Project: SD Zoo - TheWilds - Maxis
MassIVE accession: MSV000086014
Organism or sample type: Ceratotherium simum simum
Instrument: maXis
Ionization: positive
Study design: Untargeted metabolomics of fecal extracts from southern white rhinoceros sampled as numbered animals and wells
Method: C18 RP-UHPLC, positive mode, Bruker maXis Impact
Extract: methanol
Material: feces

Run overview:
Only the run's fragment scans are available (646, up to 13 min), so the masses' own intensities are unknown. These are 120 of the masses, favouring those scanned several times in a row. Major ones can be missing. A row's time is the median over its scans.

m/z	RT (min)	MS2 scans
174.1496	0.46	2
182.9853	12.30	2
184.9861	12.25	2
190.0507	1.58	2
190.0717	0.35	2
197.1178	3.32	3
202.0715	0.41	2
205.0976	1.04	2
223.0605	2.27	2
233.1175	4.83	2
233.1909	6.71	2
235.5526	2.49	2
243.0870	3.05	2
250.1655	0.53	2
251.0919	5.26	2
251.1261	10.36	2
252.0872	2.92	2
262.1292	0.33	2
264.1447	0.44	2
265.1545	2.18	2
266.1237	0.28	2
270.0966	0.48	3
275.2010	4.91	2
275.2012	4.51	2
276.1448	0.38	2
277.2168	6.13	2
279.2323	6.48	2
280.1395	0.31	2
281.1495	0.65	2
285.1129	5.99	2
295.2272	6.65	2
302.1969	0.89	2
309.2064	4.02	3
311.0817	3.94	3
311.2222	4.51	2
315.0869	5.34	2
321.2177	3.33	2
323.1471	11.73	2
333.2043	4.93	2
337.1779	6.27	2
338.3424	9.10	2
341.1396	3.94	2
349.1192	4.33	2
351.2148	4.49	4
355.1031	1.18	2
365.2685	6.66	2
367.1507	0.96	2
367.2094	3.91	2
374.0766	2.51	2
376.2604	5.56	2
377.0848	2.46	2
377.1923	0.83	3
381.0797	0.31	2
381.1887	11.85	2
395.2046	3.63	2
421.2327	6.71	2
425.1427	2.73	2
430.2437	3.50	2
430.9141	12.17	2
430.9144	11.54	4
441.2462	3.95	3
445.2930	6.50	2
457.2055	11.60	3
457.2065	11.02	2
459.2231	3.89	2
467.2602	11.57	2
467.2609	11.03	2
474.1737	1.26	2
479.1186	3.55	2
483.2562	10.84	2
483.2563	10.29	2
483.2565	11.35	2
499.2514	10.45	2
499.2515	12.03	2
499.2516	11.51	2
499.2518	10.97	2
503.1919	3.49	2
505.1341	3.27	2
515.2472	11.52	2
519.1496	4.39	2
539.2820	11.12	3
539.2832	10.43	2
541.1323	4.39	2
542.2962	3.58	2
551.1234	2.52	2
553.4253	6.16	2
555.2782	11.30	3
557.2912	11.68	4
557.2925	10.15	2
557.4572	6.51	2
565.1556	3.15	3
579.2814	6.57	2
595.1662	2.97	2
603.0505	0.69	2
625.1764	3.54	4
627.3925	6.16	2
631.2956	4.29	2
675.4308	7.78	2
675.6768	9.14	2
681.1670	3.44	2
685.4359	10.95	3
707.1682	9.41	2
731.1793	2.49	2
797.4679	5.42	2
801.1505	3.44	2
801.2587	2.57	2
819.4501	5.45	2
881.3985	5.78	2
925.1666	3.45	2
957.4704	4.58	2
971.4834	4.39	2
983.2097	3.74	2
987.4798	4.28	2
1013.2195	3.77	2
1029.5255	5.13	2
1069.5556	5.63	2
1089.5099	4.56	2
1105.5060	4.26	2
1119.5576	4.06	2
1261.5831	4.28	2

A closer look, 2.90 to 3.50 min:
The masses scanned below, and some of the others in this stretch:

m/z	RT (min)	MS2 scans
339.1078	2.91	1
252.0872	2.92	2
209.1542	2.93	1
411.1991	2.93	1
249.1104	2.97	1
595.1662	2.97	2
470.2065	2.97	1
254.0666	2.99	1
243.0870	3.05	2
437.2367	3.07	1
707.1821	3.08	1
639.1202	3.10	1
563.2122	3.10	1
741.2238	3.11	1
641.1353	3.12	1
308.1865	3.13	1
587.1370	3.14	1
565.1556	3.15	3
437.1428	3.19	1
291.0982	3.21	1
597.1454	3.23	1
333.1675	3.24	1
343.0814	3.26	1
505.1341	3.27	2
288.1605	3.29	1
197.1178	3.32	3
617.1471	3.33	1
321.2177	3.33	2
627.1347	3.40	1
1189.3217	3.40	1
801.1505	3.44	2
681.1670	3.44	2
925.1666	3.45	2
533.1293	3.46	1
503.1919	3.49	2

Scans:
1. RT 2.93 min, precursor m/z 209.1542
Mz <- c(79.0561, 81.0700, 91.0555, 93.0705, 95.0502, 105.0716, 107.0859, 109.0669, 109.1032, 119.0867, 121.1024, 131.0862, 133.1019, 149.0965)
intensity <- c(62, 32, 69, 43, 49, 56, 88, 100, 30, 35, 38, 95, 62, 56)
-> Likely formula C13H20O2 ([M+H]+, ion C13H21O2+).
Fragment ions:
  81.0700 C6H9+
  91.0555 C7H7+
  93.0705 C7H9+
  95.0502 C6H7O+
  107.0859 C8H11+
  119.0867 C9H11+ loss of C4H10O2
  121.1024 C9H13+ loss of C4H8O2
  131.0862 C10H11+
  133.1019 C10H13+ loss of C3H8O2
  149.0965 C10H13O+ loss of C3H8O

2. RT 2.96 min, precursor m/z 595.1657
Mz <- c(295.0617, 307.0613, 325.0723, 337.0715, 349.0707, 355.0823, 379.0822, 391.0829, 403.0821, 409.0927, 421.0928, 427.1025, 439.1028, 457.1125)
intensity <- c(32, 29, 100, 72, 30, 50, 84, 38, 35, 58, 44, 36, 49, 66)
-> [M+H]+ of Vicenin 2 (C27H30O15); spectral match. OC1C(O)C(CO)OC(c2c(O)c(C3OC(CO)C(O)C(O)C3O)c3oc(-c4ccc(O)cc4)cc(=O)c3c2O)C1O Could also be 5,7-dihydroxy-3-(4-hydroxyphenyl)-6,8-bis[3,4,5-trihydroxy-6-(hydroxymethyl)oxan-2-yl]chromen-4-one (O=c1c(-c2ccc(O)cc2)coc2c(C3OC(CO)C(O)C(O)C3O)c(O)c(C3OC(CO)C(O)C(O)C3O)c(O)c12).
Fragment ions:
  295.0617 C17H11O5+
  307.0613 C18H11O5+
  325.0723 C18H13O6+
  337.0715 C19H13O6+
  355.0823 C19H15O7+

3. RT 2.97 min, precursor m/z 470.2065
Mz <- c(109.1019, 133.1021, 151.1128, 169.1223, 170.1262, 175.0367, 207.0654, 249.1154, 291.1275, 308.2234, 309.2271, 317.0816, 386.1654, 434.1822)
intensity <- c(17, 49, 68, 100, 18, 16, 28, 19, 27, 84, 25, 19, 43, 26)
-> Low-mass fragments fit 151.1128 C10H15O+, 133.1021 C10H13+, 109.1019 C8H13+.

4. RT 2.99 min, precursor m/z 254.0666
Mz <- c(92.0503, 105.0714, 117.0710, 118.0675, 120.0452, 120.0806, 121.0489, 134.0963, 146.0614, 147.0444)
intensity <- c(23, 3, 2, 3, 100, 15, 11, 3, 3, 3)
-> Likely formula C11H11NO6 ([M+H]+, ion C11H12NO6+).
Fragment ions:
  92.0503 C6H6N+
  120.0452 C7H6NO+
  120.0806 C8H10N+

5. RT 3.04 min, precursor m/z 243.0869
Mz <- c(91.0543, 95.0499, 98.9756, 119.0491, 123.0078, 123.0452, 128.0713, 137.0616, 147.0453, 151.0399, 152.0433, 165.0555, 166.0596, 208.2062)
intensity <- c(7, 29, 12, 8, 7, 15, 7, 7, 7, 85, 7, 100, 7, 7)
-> Likely formula C11H14O6 ([M+H]+, ion C11H15O6+). Class: Prenol lipids.
Fragment ions:
  91.0543 C7H7+
  95.0499 C6H7O+
  119.0491 C8H7O+
  123.0452 C7H7O2+
  147.0453 C9H7O2+
  151.0399 C8H7O3+ loss of C3H8O3
  165.0555 C9H9O3+ loss of C2H6O3

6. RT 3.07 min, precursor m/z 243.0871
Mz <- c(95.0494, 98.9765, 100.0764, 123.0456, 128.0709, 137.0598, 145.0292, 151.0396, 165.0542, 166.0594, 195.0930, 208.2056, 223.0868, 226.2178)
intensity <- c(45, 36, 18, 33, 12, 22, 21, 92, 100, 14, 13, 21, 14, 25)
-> Low-mass fragments fit 100.0764 C5H10NO+.

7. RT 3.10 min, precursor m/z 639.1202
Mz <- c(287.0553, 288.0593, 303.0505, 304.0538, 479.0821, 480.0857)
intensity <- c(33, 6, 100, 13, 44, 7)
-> Likely formula C27H26O18 ([M+H]+, ion C27H27O18+). Class: Flavonoids.
Fragment ions:
  303.0505 C15H11O7+

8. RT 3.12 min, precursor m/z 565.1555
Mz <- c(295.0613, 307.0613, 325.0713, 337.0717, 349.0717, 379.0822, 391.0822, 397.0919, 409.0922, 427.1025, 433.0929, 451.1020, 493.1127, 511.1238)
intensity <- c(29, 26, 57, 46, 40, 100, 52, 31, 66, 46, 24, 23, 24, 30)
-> Composition C26H29O14+; not identified further. This scan alone may not settle the call.

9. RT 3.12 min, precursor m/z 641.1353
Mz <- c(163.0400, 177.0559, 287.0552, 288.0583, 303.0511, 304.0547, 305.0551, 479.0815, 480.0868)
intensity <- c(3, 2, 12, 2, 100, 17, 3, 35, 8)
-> Tentatively Quercetin 3-glucuronide-7-glucoside, O=C(O)C1OC(Oc2c(-c3ccc(O)c(O)c3)oc3cc(OC4OC(CO)C(O)C(O)C4O)cc(O)c3c2=O)C(O)C(O)C1O or a related isomer (C27H28O18, [M+H]+). Class: Flavonoids.
Fragment ions:
  303.0511 C15H11O7+

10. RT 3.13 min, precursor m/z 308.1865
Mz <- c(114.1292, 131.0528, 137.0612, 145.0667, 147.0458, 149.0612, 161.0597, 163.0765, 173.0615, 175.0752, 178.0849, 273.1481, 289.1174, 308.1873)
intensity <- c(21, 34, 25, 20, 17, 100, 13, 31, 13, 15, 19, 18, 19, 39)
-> Likely formula C17H25NO4 ([M+H]+, ion C17H26NO4+).
Fragment ions:
  114.1292 C7H16N+
  137.0612 C8H9O2+
  147.0458 C9H7O2+
  149.0612 C9H9O2+
  161.0597 C10H9O2+
  163.0765 C10H11O2+
  308.1873 precursor

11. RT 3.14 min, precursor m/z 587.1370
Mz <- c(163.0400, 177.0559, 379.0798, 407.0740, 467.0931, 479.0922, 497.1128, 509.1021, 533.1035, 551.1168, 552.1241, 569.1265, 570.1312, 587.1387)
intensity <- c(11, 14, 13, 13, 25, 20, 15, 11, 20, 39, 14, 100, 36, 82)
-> Composition C26H28NaO14+; not identified further.

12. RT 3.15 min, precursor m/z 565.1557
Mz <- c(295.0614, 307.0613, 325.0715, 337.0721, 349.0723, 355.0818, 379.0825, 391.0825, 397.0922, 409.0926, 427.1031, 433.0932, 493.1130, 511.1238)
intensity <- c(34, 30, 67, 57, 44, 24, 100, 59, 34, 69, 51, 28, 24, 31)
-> Composition C26H29O14+; not identified further.

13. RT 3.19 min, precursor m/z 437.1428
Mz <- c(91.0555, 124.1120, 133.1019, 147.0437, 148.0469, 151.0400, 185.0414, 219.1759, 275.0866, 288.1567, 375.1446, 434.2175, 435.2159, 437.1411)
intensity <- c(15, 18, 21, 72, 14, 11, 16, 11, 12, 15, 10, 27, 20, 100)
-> Low-mass fragments fit 133.1019 C10H13+, 91.0555 C7H7+. Often a marker: 91.0555 (benzyl or tropylium); isomers are possible.

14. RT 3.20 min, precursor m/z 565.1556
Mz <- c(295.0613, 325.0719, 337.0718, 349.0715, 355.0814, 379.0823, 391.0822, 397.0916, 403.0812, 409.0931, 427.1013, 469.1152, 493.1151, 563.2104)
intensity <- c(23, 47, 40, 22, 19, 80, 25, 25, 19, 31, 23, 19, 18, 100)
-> Composition C26H29O14+; not identified further.

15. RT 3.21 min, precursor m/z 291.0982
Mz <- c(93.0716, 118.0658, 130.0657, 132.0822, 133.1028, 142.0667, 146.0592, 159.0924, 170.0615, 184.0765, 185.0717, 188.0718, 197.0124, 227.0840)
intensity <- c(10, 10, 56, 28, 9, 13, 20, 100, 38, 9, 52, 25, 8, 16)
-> [M+H]+ of C14H14N2O5; best candidate, uncertain: Malonyltryptophan, O=C(O)CC(=O)NC(Cc1c[nH]c2ccccc12)C(=O)O.
Candidates for C14H14N2O5 [M+H]+, with the chance of each:
  Malonyltryptophan, O=C(O)CC(=O)NC(Cc1c[nH]c2ccccc12)C(=O)O: 0.65
  other: 0.35
Fragment ions:
  118.0658 C8H8N+
  130.0657 C9H8N+
  132.0822 C9H10N+
  133.1028 C10H13+
  142.0667 C10H8N+
  159.0924 C10H11N2+
  170.0615 C11H8NO+
  184.0765 C12H10NO+
  185.0717 C11H9N2O+
  188.0718 C11H10NO2+
  227.0840 C13H11N2O2+ loss of CH2O2 + H2O

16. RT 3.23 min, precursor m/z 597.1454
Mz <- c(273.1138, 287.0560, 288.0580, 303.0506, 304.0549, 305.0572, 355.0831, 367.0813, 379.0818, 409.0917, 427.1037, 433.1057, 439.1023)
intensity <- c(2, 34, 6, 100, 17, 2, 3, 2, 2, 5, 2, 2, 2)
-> Composition C26H29O16+; not identified further.
Fragment ions:
  287.0560 C15H11O6+
  303.0506 C15H11O7+

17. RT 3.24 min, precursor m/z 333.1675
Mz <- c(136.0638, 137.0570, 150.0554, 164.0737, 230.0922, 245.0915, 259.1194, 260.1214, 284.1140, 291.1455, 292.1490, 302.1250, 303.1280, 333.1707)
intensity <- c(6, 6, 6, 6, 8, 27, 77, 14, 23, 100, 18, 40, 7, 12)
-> Best ion formula, uncertain: C15H21N6O3+.

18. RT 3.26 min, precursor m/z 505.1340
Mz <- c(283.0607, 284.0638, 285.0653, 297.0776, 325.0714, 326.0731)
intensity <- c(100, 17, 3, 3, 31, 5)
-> Likely formula C24H24O12 ([M+H]+, ion C24H25O12+).
Candidates for C24H24O12 [M+H]+, with the chance of each:
  O=C(O)CCc1cc(Oc2ccc3ccc(=O)oc3c2)c(OC2OC(CO)C(O)C(O)C2O)cc1O: 0.14
  other: 0.86
Fragment ions:
  283.0607 C16H11O5+
  325.0714 C18H13O6+

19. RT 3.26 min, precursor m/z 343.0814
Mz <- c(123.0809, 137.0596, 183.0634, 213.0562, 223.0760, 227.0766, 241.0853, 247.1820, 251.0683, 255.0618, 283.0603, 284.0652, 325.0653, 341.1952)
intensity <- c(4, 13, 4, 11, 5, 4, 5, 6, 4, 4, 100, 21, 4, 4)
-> Best ion formula, uncertain: C18H15O7+.

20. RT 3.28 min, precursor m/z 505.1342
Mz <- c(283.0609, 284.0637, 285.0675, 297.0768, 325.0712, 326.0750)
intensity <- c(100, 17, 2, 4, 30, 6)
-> Likely formula C24H24O12 ([M+H]+, ion C24H25O12+).
Candidates for C24H24O12 [M+H]+, with the chance of each:
  O=C(O)CCc1cc(Oc2ccc3ccc(=O)oc3c2)c(OC2OC(CO)C(O)C(O)C2O)cc1O: 0.14
  other: 0.86
Fragment ions:
  283.0609 C16H11O5+
  297.0768 C17H13O5+
  325.0712 C18H13O6+

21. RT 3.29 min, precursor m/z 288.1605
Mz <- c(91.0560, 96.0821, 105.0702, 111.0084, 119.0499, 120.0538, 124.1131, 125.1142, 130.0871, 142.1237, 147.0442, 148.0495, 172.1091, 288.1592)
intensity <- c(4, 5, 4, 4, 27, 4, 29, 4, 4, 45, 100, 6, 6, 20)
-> [M+H]+ of C17H21NO3. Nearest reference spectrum Thesinine, O=C(C=Cc1ccc(O)cc1)OCC1CCN2CCCC12; the fit is partial, so an isomer is as likely. Compound class: Phenylpropanoids and polyketides > Cinnamic acids and derivatives.
Fragment ions:
  96.0821 C6H10N+
  119.0499 C8H7O+
  124.1131 C8H14N+
  142.1237 C8H16NO+
  147.0442 C9H7O2+
  288.1592 precursor

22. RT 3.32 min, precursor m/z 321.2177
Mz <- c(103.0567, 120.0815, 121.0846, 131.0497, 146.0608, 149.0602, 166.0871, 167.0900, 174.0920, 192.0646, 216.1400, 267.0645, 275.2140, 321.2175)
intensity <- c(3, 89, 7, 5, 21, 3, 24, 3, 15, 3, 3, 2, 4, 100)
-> Best ion formula, uncertain: C18H29N2O3+.
Candidates for C18H28N2O3 [M+H]+, with the chance of each:
  2-(octylcarbamoylamino)-3-phenylpropanoic acid, CCCCCCCCNC(=O)NC(Cc1ccccc1)C(=O)O: 0.06
  NCCCCCCCCC(=O)NC(Cc1ccccc1)C(=O)O (in silico): 0.04
  other: 0.90
Fragment ions:
  120.0815 C8H10N+
  131.0497 C9H7O+
  146.0608 C9H8NO+
  166.0871 C9H12NO2+
  174.0920 C11H12NO+
  275.2140 C17H27N2O+ loss of CH2O2
  321.2175 precursor

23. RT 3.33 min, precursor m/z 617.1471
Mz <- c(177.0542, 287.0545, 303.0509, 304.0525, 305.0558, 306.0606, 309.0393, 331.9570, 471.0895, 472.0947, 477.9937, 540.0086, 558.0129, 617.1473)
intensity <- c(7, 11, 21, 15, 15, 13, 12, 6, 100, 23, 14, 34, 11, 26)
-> Likely formula C27H30O15 ([M+Na]+, ion C27H30NaO15+).

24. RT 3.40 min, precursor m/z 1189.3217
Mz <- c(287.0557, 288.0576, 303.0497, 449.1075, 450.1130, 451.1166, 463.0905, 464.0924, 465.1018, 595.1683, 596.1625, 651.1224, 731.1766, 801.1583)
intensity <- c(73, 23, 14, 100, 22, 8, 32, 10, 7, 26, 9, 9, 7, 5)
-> Appears at about the same time as scan 23, and together they fit one molecule, C27H30O15, as [M+Na]+ there and [2M+H]+ here. The ion is then C54H61O30+.

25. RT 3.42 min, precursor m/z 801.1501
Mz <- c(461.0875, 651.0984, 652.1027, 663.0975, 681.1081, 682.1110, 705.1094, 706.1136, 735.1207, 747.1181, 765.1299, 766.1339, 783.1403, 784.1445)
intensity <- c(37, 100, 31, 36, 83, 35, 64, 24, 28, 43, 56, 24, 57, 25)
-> Neutral losses: H2O to 783.1403, 2 H2O to 765.1299.

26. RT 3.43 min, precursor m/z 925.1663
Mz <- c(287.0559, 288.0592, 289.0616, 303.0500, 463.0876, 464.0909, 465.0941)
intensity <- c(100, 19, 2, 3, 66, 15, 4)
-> Composition C42H37O24+; not identified further.
Fragment ions:
  287.0559 C15H11O6+

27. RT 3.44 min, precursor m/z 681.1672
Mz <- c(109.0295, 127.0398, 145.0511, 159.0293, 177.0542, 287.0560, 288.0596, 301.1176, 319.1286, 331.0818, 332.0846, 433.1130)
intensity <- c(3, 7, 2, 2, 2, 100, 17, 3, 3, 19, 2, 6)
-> Tentatively Luteolin 7-(6''-malonylneohesperidoside), CC1OC(OC2C(Oc3cc(O)c4c(=O)cc(-c5ccc(O)c(O)c5)oc4c3)OC(COC(=O)CC(=O)O)C(O)C2O)C(O)C(O)C1O or a related isomer (C30H32O18, [M+H]+). Class: Flavonoids.
Fragment ions:
  127.0398 C6H7O3+
  287.0560 C15H11O6+
  331.0818 C17H15O7+

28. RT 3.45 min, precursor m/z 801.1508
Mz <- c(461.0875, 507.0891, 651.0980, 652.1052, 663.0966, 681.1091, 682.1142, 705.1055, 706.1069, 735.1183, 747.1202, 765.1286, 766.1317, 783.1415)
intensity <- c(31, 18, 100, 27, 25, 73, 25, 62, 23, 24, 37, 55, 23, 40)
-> Neutral losses: H2O to 783.1415, 3 H2O to 747.1202.

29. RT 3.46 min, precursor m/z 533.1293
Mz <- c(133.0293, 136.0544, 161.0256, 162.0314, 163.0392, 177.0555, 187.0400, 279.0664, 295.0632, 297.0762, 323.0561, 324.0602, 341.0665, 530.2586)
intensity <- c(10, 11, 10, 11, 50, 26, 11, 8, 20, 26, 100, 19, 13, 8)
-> Likely formula C25H24O13 ([M+H]+, ion C25H25O13+).
Candidates for C25H24O13 [M+H]+, with the chance of each:
  O=C(C=Cc1ccc2c(c1)OC(C(=O)O)C(c1ccc(O)c(O)c1)O2)OC1CC(O)(C(=O)O)CC(O)C1O (in silico): 0.19
  O=C(O)CC1OCC(O)C(O)C1OC(=O)C1=Cc2cc(O)c(O)cc2C(c2ccc(O)c(O)c2)C1C(=O)O: 0.03
  other: 0.78
Fragment ions:
  133.0293 C8H5O2+
  162.0314 C9H6O3+•
  163.0392 C9H7O3+
  177.0555 C10H9O3+
  187.0400 C11H7O3+
  279.0664 C17H11O4+
  295.0632 C17H11O5+
  297.0762 C17H13O5+
  323.0561 C18H11O6+
  341.0665 C18H13O7+

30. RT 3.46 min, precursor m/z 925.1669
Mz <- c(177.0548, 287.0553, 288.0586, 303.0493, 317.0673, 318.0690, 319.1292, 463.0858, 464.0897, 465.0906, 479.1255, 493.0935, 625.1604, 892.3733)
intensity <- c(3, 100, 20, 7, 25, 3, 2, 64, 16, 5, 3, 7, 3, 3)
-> Composition C42H37O24+; not identified further.

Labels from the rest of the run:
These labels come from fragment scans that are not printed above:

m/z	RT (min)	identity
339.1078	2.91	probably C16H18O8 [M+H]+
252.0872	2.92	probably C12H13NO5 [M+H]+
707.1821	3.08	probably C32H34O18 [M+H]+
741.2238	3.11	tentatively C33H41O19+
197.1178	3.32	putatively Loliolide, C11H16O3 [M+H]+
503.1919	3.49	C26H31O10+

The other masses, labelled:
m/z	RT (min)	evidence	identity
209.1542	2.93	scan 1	probably C13H20O2 [M+H]+
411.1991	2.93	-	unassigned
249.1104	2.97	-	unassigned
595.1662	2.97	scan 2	putatively Vicenin 2 or an isomer, C27H30O15 [M+H]+
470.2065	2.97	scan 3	unassigned
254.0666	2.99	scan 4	probably C11H11NO6 [M+H]+
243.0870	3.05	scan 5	probably C11H14O6 [M+H]+
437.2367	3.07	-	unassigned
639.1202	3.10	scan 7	probably C27H26O18 [M+H]+
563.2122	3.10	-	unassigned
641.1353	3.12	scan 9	tentatively Quercetin 3-glucuronide-7-glucoside or an isomer, C27H28O18 [M+H]+
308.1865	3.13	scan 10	probably C17H25NO4 [M+H]+
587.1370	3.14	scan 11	probably C26H28NaO14+
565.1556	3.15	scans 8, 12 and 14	probably C26H29O14+
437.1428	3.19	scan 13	unassigned
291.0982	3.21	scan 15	tentatively Malonyltryptophan, C14H14N2O5 [M+H]+
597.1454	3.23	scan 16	C26H29O16+
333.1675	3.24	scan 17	tentatively C15H21N6O3+
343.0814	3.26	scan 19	tentatively C18H15O7+
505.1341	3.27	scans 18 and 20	probably C24H24O12 [M+H]+
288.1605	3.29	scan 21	tentatively Thesinine or an isomer, C17H21NO3 [M+H]+
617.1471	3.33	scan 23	probably C27H30O15 [M+Na]+
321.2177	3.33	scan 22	tentatively C18H29N2O3+
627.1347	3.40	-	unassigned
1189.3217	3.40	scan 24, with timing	probably [2M+H]+ of the molecule that gives 617.1471 (C27H30O15)
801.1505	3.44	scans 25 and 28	unassigned
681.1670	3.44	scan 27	tentatively Luteolin 7-(6''-malonylneohesperidoside) or an isomer, C30H32O18 [M+H]+
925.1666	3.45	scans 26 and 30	C42H37O24+
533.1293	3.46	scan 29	probably C25H24O13 [M+H]+

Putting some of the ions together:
- At 3.33 min, 2 masses probably come from one molecule, C27H30O15: 617.1471 [M+Na]+ and 1189.3217 [2M+H]+.